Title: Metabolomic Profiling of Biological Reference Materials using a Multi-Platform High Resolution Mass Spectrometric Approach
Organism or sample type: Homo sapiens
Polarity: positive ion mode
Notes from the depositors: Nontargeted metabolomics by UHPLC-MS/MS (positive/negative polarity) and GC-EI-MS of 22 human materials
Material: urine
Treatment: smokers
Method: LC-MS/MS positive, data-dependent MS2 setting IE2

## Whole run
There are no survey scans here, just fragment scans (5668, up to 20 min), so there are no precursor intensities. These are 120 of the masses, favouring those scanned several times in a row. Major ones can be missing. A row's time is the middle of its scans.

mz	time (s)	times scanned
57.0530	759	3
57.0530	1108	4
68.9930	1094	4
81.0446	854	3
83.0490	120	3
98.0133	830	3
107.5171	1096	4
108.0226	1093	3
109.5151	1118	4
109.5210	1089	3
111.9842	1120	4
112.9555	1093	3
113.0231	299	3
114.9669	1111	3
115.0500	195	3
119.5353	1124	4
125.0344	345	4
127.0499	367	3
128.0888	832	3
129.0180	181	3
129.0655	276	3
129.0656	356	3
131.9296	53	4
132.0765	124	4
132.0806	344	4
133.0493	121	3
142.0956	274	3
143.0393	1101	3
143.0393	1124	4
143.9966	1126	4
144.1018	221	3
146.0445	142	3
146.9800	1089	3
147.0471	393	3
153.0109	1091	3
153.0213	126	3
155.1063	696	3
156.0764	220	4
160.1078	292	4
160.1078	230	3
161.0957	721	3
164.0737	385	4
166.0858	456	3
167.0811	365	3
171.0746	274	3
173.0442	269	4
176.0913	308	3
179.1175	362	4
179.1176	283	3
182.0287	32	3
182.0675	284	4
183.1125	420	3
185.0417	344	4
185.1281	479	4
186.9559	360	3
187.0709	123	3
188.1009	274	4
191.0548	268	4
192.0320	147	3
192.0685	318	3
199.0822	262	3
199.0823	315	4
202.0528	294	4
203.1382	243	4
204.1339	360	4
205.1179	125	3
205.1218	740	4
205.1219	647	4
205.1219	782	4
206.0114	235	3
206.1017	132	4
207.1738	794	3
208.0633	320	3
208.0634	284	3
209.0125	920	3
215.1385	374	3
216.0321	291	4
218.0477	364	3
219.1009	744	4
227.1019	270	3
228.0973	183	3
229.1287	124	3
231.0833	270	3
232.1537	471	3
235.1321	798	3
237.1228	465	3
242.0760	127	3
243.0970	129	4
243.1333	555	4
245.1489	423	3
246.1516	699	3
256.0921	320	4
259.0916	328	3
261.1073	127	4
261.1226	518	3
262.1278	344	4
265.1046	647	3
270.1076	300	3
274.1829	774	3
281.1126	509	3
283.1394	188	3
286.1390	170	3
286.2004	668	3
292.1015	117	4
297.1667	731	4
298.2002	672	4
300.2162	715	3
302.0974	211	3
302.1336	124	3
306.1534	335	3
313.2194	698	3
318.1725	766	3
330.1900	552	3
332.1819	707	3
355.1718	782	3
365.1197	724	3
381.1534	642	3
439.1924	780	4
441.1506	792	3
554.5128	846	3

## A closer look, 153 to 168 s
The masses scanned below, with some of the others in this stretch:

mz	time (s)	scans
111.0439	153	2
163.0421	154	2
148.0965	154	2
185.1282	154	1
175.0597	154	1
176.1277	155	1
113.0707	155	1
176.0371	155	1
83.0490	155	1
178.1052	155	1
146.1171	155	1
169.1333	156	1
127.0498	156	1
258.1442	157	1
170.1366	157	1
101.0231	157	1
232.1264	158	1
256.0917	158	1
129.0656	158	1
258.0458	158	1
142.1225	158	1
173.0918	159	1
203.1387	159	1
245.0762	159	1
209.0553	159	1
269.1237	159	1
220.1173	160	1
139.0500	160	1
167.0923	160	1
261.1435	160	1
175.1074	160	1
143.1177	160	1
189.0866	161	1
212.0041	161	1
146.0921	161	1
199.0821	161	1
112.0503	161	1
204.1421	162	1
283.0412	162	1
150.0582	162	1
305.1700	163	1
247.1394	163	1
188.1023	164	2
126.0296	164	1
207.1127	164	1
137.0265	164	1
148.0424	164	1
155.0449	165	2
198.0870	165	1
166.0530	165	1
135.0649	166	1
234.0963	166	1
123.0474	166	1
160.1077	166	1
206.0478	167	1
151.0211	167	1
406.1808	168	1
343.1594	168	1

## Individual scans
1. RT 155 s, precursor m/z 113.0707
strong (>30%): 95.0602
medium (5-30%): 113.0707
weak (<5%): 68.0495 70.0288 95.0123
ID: Ion C5H9N2O+, likely [M+H]+ of C5H8N2O; structure open.
Peak formulas, by exact mass:
  95.0602: C5H7N2+ (loss of H2O)
  113.0707: C5H9N2O+ precursor

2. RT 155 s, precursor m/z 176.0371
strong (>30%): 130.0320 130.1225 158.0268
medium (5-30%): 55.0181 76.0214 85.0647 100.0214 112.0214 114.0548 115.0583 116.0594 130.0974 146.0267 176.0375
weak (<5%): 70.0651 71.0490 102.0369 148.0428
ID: Ion C6H10NO3S+, likely [M+H]+ of C6H9NO3S; structure open.
Peak formulas, by exact mass:
  55.0181: C3H3O+
  70.0651: C4H8N+
  76.0214: C2H6NS+
  85.0647: C5H9O+ (loss of CHNO2S)
  100.0214: C4H6NS+ (loss of C2H4O3)
  112.0214: C5H6NS+ (loss of CH2O2 + H2O)
  114.0548: C5H8NO2+ (loss of CH2OS)
  130.0320: C5H8NOS+ (loss of CH2O2)
  146.0267: C5H8NO2S+ (loss of CH2O)
  158.0268: C6H8NO2S+ (loss of H2O)
  176.0375: C6H10NO3S+ precursor

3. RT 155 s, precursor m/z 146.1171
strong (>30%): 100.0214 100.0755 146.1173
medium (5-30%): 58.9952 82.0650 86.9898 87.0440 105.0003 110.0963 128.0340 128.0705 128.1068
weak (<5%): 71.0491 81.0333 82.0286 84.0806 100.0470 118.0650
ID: The ion is C7H16NO2+.

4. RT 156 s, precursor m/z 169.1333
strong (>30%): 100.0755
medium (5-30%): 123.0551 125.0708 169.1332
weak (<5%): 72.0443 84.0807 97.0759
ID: The ion is C9H17N2O+.
Peak formulas, by exact mass:
  97.0759: C5H9N2+ (loss of C4H8O)
  100.0755: C5H10NO+ (loss of C4H7N)
  125.0708: C6H9N2O+ (loss of C3H8)
  169.1332: C9H17N2O+ precursor

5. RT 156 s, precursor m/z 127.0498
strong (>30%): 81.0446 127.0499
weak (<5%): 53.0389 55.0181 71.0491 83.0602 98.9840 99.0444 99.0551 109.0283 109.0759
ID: The ion is C5H7N2O2+.
Peak formulas, by exact mass:
  81.0446: C4H5N2+ (loss of CH2O2)
  99.0551: C4H7N2O+ (loss of CO)
  127.0499: C5H7N2O2+ precursor

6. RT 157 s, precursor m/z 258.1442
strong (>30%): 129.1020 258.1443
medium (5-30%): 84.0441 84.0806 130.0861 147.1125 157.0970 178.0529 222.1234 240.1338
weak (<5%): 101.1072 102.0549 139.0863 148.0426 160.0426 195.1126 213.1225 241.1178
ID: The ion is C11H20N3O4+.
Peak formulas, by exact mass:
  84.0441: C4H6NO+
  84.0806: C5H10N+
  101.1072: C5H13N2+
  102.0549: C4H8NO2+
  129.1020: C6H13N2O+
  130.0861: C6H12NO2+
  147.1125: C6H15N2O2+
  157.0970: C7H13N2O2+
  195.1126: C10H15N2O2+ (loss of CH5NO2)
  222.1234: C11H16N3O2+ (loss of 2 H2O)
  240.1338: C11H18N3O3+ (loss of H2O)
  241.1178: C11H17N2O4+ (loss of NH3)
  258.1443: C11H20N3O4+ precursor

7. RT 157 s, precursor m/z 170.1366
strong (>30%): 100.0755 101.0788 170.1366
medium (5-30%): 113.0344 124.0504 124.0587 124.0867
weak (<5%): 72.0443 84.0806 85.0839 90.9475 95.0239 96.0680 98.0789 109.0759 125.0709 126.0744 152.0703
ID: The ion is C9H17N2O+. What was isolated is the M+1 isotope of that ion.

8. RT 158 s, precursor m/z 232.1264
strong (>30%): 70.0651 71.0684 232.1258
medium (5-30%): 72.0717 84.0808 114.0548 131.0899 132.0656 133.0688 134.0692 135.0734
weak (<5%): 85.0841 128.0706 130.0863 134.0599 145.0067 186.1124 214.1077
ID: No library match. No formula scored well.

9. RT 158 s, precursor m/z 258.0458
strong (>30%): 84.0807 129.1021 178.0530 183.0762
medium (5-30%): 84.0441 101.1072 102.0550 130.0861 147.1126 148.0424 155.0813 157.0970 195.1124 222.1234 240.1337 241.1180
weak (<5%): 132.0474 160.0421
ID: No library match. No formula scored well.

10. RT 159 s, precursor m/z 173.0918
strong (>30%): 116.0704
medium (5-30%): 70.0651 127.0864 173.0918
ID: Glycyl-L-proline, NCC(=O)N1CCCC1C(=O)O or a close isomer (C7H12N2O3, [M+H]+).
Peak formulas, by exact mass:
  70.0651: C4H8N+
  116.0704: C5H10NO2+ (loss of C2H3NO)
  127.0864: C6H11N2O+ (loss of CH2O2)
  173.0918: C7H13N2O3+ precursor

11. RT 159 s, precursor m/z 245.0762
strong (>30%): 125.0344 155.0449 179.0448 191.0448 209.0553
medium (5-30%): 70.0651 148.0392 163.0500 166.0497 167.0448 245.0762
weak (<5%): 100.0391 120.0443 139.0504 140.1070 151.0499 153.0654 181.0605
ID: Neutral formula C9H12N2O6 ([M+H]+); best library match Pseudouridine, SMILES n1cc(C2OC(CO)C(O)C2O)c(O)nc1O.
Peak formulas, by exact mass:
  100.0391: C4H6NO2+
  120.0443: C7H6NO+
  125.0344: C5H5N2O2+
  139.0504: C6H7N2O2+
  148.0392: C8H6NO2+
  151.0499: C7H7N2O2+ (loss of C2H6O4)
  153.0654: C7H9N2O2+ (loss of C2H4O4)
  155.0449: C6H7N2O3+ (loss of C3H6O3)
  163.0500: C8H7N2O2+
  166.0497: C8H8NO3+ (loss of CH5NO3)
  167.0448: C7H7N2O3+ (loss of C2H6O3)
  179.0448: C8H7N2O3+
  181.0605: C8H9N2O3+ (loss of CH2O2 + H2O)
  191.0448: C9H7N2O3+ (loss of 3 H2O)
  209.0553: C9H9N2O4+ (loss of 2 H2O)
  245.0762: C9H13N2O6+ precursor

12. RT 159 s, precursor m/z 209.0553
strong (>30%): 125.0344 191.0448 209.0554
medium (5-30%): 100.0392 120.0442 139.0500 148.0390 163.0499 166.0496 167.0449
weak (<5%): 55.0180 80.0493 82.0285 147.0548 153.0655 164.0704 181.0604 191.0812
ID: Appears at about the same time as scan 11, and the two masses fit one molecule, C9H12N2O6, as [M+H]+ there and [M+H-2H2O]+ here. The ion is then C9H9N2O4+.
Peak formulas, by exact mass:
  100.0392: C4H6NO2+
  120.0442: C7H6NO+ (loss of C2H3NO3)
  125.0344: C5H5N2O2+ (loss of C4H4O2)
  139.0500: C6H7N2O2+ (loss of C3H2O2)
  148.0390: C8H6NO2+ (loss of CH3NO2)
  163.0499: C8H7N2O2+ (loss of CH2O2)
  166.0496: C8H8NO3+ (loss of HNCO)
  167.0449: C7H7N2O3+ (loss of C2H2O)
  181.0604: C8H9N2O3+ (loss of CO)
  191.0448: C9H7N2O3+ (loss of H2O)
  209.0554: C9H9N2O4+ precursor

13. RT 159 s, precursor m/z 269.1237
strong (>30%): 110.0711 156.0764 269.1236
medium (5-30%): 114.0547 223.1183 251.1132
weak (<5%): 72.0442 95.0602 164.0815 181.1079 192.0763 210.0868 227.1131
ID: Level 2: N-Acetyl-L-carnosine | C11H16N4O4 | [M+H]+ | C(c1cnc[nH]1)C(NC(=O)CCNC(C)=O)C(=O)O.
Peak formulas, by exact mass:
  72.0442: C3H6NO+
  95.0602: C5H7N2+
  110.0711: C5H8N3+ histidine immonium
  114.0547: C5H8NO2+ from *C(=O)CCNC(C)=O
  156.0764: C6H10N3O2+ from *NC(Cc1cnc[nH]1)C(=O)O
  164.0815: C8H10N3O+
  181.1079: C8H13N4O+ (loss of C3H4O3)
  192.0763: C9H10N3O2+ (loss of C2H7NO2)
  210.0868: C9H12N3O3+ from *CCC(=O)NC(Cc1cnc[nH]1)C(=O)O
  223.1183: C10H15N4O2+ (loss of CH2O2)
  227.1131: C9H15N4O3+ (loss of C2H2O)
  251.1132: C11H15N4O3+ (loss of H2O)
  269.1236: C11H17N4O4+ precursor

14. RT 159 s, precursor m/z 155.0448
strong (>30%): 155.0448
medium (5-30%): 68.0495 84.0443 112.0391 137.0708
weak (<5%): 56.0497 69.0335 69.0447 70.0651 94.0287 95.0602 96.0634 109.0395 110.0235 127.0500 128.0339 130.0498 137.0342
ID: The ion is C6H7N2O3+.
Peak formulas, by exact mass:
  56.0497: C3H6N+ (loss of C3HNO3)
  68.0495: C4H6N+ (loss of C2HNO3)
  69.0335: C4H5O+ (loss of C2H2N2O2)
  69.0447: C3H5N2+ (loss of C3H2O3)
  84.0443: C4H6NO+ (loss of C2HNO2)
  94.0287: C5H4NO+ (loss of CH3NO2)
  109.0395: C5H5N2O+ (loss of CH2O2)
  110.0235: C5H4NO2+ (loss of CH3NO)
  112.0391: C5H6NO2+ (loss of HNCO)
  127.0500: C5H7N2O2+ (loss of CO)
  128.0339: C5H6NO3+ (loss of HCN)
  155.0448: C6H7N2O3+ precursor

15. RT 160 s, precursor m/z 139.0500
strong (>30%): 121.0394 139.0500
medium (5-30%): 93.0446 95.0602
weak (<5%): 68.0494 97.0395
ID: [M+H]+ of Urocanic acid (C6H6N2O2); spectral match. O=C(O)C=Cc1c[nH]cn1.
Peak formulas, by exact mass:
  68.0494: C4H6N+ (loss of C2HNO2)
  93.0446: C5H5N2+ (loss of CH2O2)
  95.0602: C5H7N2+ (loss of CO2)
  97.0395: C4H5N2O+ (loss of C2H2O)
  121.0394: C6H5N2O+ (loss of H2O)
  139.0500: C6H7N2O2+ precursor

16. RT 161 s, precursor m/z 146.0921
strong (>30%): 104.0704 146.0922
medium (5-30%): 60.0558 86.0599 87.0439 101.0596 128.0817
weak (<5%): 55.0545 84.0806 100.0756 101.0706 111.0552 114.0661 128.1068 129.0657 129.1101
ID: Ion C5H12N3O2+, likely [M+H]+ of C5H11N3O2; structure open.
Peak formulas, by exact mass:
  86.0599: C4H8NO+ (loss of CH4N2O)
  87.0439: C4H7O2+ (loss of CH5N3)
  104.0704: C4H10NO2+ (loss of CH2N2)
  128.0817: C5H10N3O+ (loss of H2O)
  146.0922: C5H12N3O2+ precursor
Ranked candidates for C5H11N3O2 [M+H]+:
  4-guanidinobutanoic acid, NC(N)=NCCCC(=O)O 0.23
  none of these 0.77

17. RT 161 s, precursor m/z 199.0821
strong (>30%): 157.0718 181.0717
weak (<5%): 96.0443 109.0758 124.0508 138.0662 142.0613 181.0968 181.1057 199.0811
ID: Ion C7H11N4O3+, likely [M+H]+ of C7H10N4O3; structure open.
Peak formulas, by exact mass:
  157.0718: C5H9N4O2+ (loss of C2H2O)
  181.0717: C7H9N4O2+ (loss of H2O)
  199.0811: C7H11N4O3+ precursor

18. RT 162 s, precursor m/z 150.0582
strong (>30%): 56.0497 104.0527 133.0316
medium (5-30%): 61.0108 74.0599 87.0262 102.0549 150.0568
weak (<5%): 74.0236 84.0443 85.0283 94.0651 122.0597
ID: Level 2: Methionine | C5H11NO2S | [M+H]+ | S(C)CCC(N)C(=O)O.
Peak formulas, by exact mass:
  56.0497: C3H6N+ (loss of C2H6O2S)
  61.0108: C2H5S+ (loss of C3H7NO2)
  74.0236: C2H4NO2+ (loss of C3H8S)
  74.0599: C3H8NO+ (loss of C2H4OS)
  84.0443: C4H6NO+
  85.0283: C4H5O2+
  87.0262: C4H7S+ (loss of CH5NO2)
  102.0549: C4H8NO2+ (loss of CH4S)
  104.0527: C4H10NS+ (loss of CH2O2)
  133.0316: C5H9O2S+ (loss of NH3)
  150.0568: C5H12NO2S+ precursor

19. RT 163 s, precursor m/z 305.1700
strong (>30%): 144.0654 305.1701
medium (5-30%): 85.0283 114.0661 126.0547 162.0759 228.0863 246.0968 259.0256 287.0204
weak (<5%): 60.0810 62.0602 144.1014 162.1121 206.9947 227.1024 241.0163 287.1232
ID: Best ion formula, uncertain: C13H25N2O6+.
Peak formulas, by exact mass:
  60.0810: C3H10N+
  62.0602: C2H8NO+
  85.0283: C4H5O2+
  126.0547: C6H8NO2+
  144.0654: C6H10NO3+
  144.1014: C7H14NO2+
  162.0759: C6H12NO4+
  162.1121: C7H16NO3+
  227.1024: C10H15N2O4+
  228.0863: C10H14NO5+
  246.0968: C10H16NO6+ (loss of C3H9N)
  305.1701: C13H25N2O6+ precursor

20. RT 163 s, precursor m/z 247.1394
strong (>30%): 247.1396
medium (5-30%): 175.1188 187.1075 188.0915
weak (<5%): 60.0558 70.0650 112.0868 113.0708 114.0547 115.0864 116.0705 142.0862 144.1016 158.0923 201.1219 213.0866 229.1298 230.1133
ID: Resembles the [M+H]+ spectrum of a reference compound (CCC(=O)NC(CCCN=C(N)N)C(=O)O, m/z 231.1452); the precursor differs by +O. Formula C9H18N4O4, [M+H]+. Likely change: an extra oxygen (hydroxylated or oxidized form). Treat the relationship as a lead only.
Peak formulas, by exact mass:
  70.0650: C4H8N+
  112.0868: C5H10N3+
  113.0708: C5H9N2O+
  115.0864: C5H11N2O+
  116.0705: C5H10NO2+
  142.0862: C7H12NO2+
  144.1016: C7H14NO2+
  158.0923: C6H12N3O2+ (loss of C3H7NO2)
  175.1188: C6H15N4O2+ (loss of C3H4O2)
  187.1075: C8H15N2O3+ (loss of CH4N2O)
  188.0915: C8H14NO4+ (loss of CH5N3)
  229.1298: C9H17N4O3+ (loss of H2O)
  230.1133: C9H16N3O4+ (loss of NH3)
  247.1396: C9H19N4O4+ precursor

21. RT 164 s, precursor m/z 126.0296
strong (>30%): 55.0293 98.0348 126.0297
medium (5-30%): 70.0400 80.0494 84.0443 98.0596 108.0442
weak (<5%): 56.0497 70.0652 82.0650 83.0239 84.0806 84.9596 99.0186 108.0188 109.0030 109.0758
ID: Ion C4H4N3O2+, likely [M+H]+ of C4H3N3O2; structure open.
Peak formulas, by exact mass:
  55.0293: C2H3N2+ (loss of C2HNO2)
  83.0239: C3H3N2O+ (loss of HNCO)
  98.0348: C3H4N3O+ (loss of CO)
  99.0186: C3H3N2O2+ (loss of HCN)
  108.0188: C4H2N3O+ (loss of H2O)
  126.0297: C4H4N3O2+ precursor
Ranked candidates for C4H3N3O2 [M+H]+:
  5-iminopyrimidine-2,4-dione, N=C1C=NC(=O)NC1=O 0.11
  NC1=NC(=O)C(=O)N=C1 (in silico) 0.04
  O=c1[nH]c2conc2[nH]1 (in silico) 0.03
  4,6-dihydroimidazo[4,5-d][1,3]oxazol-5-one, O=c1[nH]c2ncoc2[nH]1 0.03
  none of these 0.79

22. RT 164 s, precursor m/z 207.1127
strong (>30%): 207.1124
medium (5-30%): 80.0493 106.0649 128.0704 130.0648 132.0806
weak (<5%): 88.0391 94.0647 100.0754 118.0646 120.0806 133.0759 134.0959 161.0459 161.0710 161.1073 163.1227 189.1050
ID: Ion C11H15N2O2+, likely [M+H]+ of C11H14N2O2; structure open.
Peak formulas, by exact mass:
  80.0493: C5H6N+
  88.0391: C3H6NO2+
  100.0754: C5H10NO+
  106.0649: C7H8N+
  118.0646: C8H8N+ (loss of C3H7NO2)
  120.0806: C8H10N+ (loss of C3H5NO2)
  128.0704: C6H10NO2+ (loss of C5H5N)
  130.0648: C9H8N+ (loss of C2H7NO2)
  132.0806: C9H10N+ (loss of C2H5NO2)
  134.0959: C9H12N+ (loss of C2H3NO2)
  161.0710: C9H9N2O+ (loss of C2H6O)
  161.1073: C10H13N2+ (loss of CH2O2)
  163.1227: C10H15N2+ (loss of CO2)
  207.1124: C11H15N2O2+ precursor
Ranked candidates for C11H14N2O2 [M+H]+:
  2-[(2S)-2-pyridin-3-ylpyrrolidin-1-yl]acetic acid, O=C(O)CN1CCCC1c1cccnc1 0.11
  1-methyl-5-pyridin-3-ylpyrrolidine-2-carboxylic acid, CN1C(C(=O)O)CCC1c1cccnc1 0.04
  none of these 0.85

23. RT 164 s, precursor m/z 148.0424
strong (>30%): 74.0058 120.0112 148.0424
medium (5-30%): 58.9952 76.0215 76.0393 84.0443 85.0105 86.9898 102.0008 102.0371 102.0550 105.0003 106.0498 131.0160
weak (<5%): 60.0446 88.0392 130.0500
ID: The ion is C5H10NO2S+.
Peak formulas, by exact mass:
  58.9952: C2H3S+ (loss of C3H7NO2)
  60.0446: C2H6NO+ (loss of C3H4OS)
  74.0058: C2H4NS+ (loss of C3H6O2)
  76.0215: C2H6NS+ (loss of C3H4O2)
  76.0393: C2H6NO2+ (loss of C3H4S)
  84.0443: C4H6NO+ (loss of CH4OS)
  85.0105: C4H5S+ (loss of CH5NO2)
  86.9898: C3H3OS+ (loss of C2H7NO)
  88.0392: C3H6NO2+ (loss of C2H4S)
  102.0008: C3H4NOS+ (loss of C2H6O)
  102.0371: C4H8NS+ (loss of CH2O2)
  102.0550: C4H8NO2+ (loss of CH2S)
  105.0003: C3H5O2S+ (loss of C2H5N)
  120.0112: C3H6NO2S+ (loss of C2H4)
  131.0160: C5H7O2S+ (loss of NH3)
  148.0424: C5H10NO2S+ precursor

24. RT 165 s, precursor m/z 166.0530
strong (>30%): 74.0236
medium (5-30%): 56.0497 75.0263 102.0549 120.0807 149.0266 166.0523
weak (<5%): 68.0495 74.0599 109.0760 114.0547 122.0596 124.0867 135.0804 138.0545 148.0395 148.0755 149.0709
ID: C5H11NO3S, seen as [M+H]+. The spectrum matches Methionine sulfoxide, C(N)(CC[S+](C)[O-])C(=O)O (MSI level 2).
Peak formulas, by exact mass:
  56.0497: C3H6N+
  74.0236: C2H4NO2+ (loss of C3H8OS)
  74.0599: C3H8NO+ (loss of C2H4O2S)
  102.0549: C4H8NO2+ from *CCC(N)C(=O)O
  149.0266: C5H9O3S+ (loss of NH3)
  166.0523: C5H12NO3S+ precursor

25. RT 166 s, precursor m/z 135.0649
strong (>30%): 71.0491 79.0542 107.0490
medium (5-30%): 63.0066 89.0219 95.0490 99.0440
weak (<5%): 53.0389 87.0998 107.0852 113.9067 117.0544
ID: Ion C5H11O4+, likely [M+H]+ of C5H10O4; structure open.

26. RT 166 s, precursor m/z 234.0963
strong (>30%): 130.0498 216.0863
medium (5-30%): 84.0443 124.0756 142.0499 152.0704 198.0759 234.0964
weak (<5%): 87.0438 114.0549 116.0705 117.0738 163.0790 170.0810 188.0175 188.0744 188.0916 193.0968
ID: Ion C9H16NO6+, likely [M+H]+ of C9H15NO6; structure open.
Peak formulas, by exact mass:
  84.0443: C4H6NO+
  114.0549: C5H8NO2+
  124.0756: C7H10NO+
  130.0498: C5H8NO3+
  142.0499: C6H8NO3+ (loss of C3H8O3)
  152.0704: C8H10NO2+
  170.0810: C8H12NO3+ (loss of CH2O2 + H2O)
  188.0916: C8H14NO4+ (loss of CH2O2)
  198.0759: C9H12NO4+ (loss of 2 H2O)
  216.0863: C9H14NO5+ (loss of H2O)
  234.0964: C9H16NO6+ precursor
Ranked candidates for C9H15NO6 [M+H]+:
  O=C(O)C1CCC(=O)N1CC(O)C(O)CO (in silico) 0.11
  O=C(O)C1CC(=O)N(C(CO)(CO)CO)C1 0.04
  none of these 0.85

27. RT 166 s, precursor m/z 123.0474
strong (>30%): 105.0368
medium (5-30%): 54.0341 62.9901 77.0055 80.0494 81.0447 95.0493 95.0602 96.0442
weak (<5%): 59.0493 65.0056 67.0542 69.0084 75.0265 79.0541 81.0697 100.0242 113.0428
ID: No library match. Ranked ion formulas (unconfirmed): C4H11O2S+, score 0.46. Losses from the precursor: H2O to 105.0368, C2H6O to 77.0055.

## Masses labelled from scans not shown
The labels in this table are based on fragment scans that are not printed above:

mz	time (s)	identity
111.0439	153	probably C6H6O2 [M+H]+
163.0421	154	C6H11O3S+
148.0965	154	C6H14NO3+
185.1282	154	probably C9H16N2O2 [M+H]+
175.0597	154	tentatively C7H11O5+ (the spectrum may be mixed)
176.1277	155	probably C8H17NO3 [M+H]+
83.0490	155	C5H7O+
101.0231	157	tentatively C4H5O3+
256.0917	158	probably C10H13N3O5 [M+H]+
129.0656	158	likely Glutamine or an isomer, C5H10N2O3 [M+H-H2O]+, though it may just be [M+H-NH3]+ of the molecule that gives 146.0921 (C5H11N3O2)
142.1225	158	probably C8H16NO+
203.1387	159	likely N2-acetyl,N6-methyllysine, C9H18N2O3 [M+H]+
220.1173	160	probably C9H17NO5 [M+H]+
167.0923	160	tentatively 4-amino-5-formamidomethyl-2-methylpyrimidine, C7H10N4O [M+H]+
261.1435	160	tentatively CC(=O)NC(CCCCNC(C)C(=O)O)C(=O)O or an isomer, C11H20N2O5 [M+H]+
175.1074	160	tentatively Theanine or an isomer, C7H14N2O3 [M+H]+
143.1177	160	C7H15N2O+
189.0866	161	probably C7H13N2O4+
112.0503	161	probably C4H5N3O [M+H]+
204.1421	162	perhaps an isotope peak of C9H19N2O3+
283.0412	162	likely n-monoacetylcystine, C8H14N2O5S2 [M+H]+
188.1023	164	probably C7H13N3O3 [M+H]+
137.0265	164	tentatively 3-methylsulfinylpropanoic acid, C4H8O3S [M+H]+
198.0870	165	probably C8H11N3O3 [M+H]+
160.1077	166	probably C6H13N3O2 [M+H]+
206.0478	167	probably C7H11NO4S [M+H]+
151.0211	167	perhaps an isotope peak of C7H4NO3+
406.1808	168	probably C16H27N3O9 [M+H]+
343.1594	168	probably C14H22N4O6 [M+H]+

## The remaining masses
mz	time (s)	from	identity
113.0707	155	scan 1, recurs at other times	probably C5H8N2O [M+H]+ (perhaps background, or a peak's tail)
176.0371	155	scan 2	probably C6H9NO3S [M+H]+
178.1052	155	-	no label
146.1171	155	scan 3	probably C7H16NO2+
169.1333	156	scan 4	C9H17N2O+
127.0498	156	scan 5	C5H7N2O2+
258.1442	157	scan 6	C11H20N3O4+
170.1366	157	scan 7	perhaps an isotope peak of C9H17N2O+
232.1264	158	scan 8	no label
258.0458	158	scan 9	no label
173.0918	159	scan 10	Glycyl-L-proline or an isomer, C7H12N2O3 [M+H]+
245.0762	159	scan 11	putatively Pseudouridine, C9H12N2O6 [M+H]+
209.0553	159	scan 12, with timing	probably [M+H-2H2O]+ of the molecule that gives 245.0762 (putatively Pseudouridine)
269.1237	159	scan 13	putatively N-Acetyl-L-carnosine, C11H16N4O4 [M+H]+
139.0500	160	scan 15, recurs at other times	putatively Urocanic acid, C6H6N2O2 [M+H]+ (perhaps background, or a peak's tail)
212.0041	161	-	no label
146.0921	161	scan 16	probably C5H11N3O2 [M+H]+
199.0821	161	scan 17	probably C7H10N4O3 [M+H]+
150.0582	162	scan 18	putatively Methionine, C5H11NO2S [M+H]+
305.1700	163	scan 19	tentatively C13H25N2O6+
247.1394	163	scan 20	probably C9H18N4O4 [M+H]+
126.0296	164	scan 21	probably C4H3N3O2 [M+H]+
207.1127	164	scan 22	probably C11H14N2O2 [M+H]+
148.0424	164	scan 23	C5H10NO2S+
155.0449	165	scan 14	C6H7N2O3+
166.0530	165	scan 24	putatively Methionine sulfoxide, C5H11NO3S [M+H]+
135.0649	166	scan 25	probably C5H10O4 [M+H]+
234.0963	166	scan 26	probably C9H15NO6 [M+H]+
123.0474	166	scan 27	no label

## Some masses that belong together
- At 159 s, 2 masses probably come from one molecule, putatively Pseudouridine (C9H12N2O6): 245.0762 [M+H]+ and 209.0553 [M+H-2H2O]+.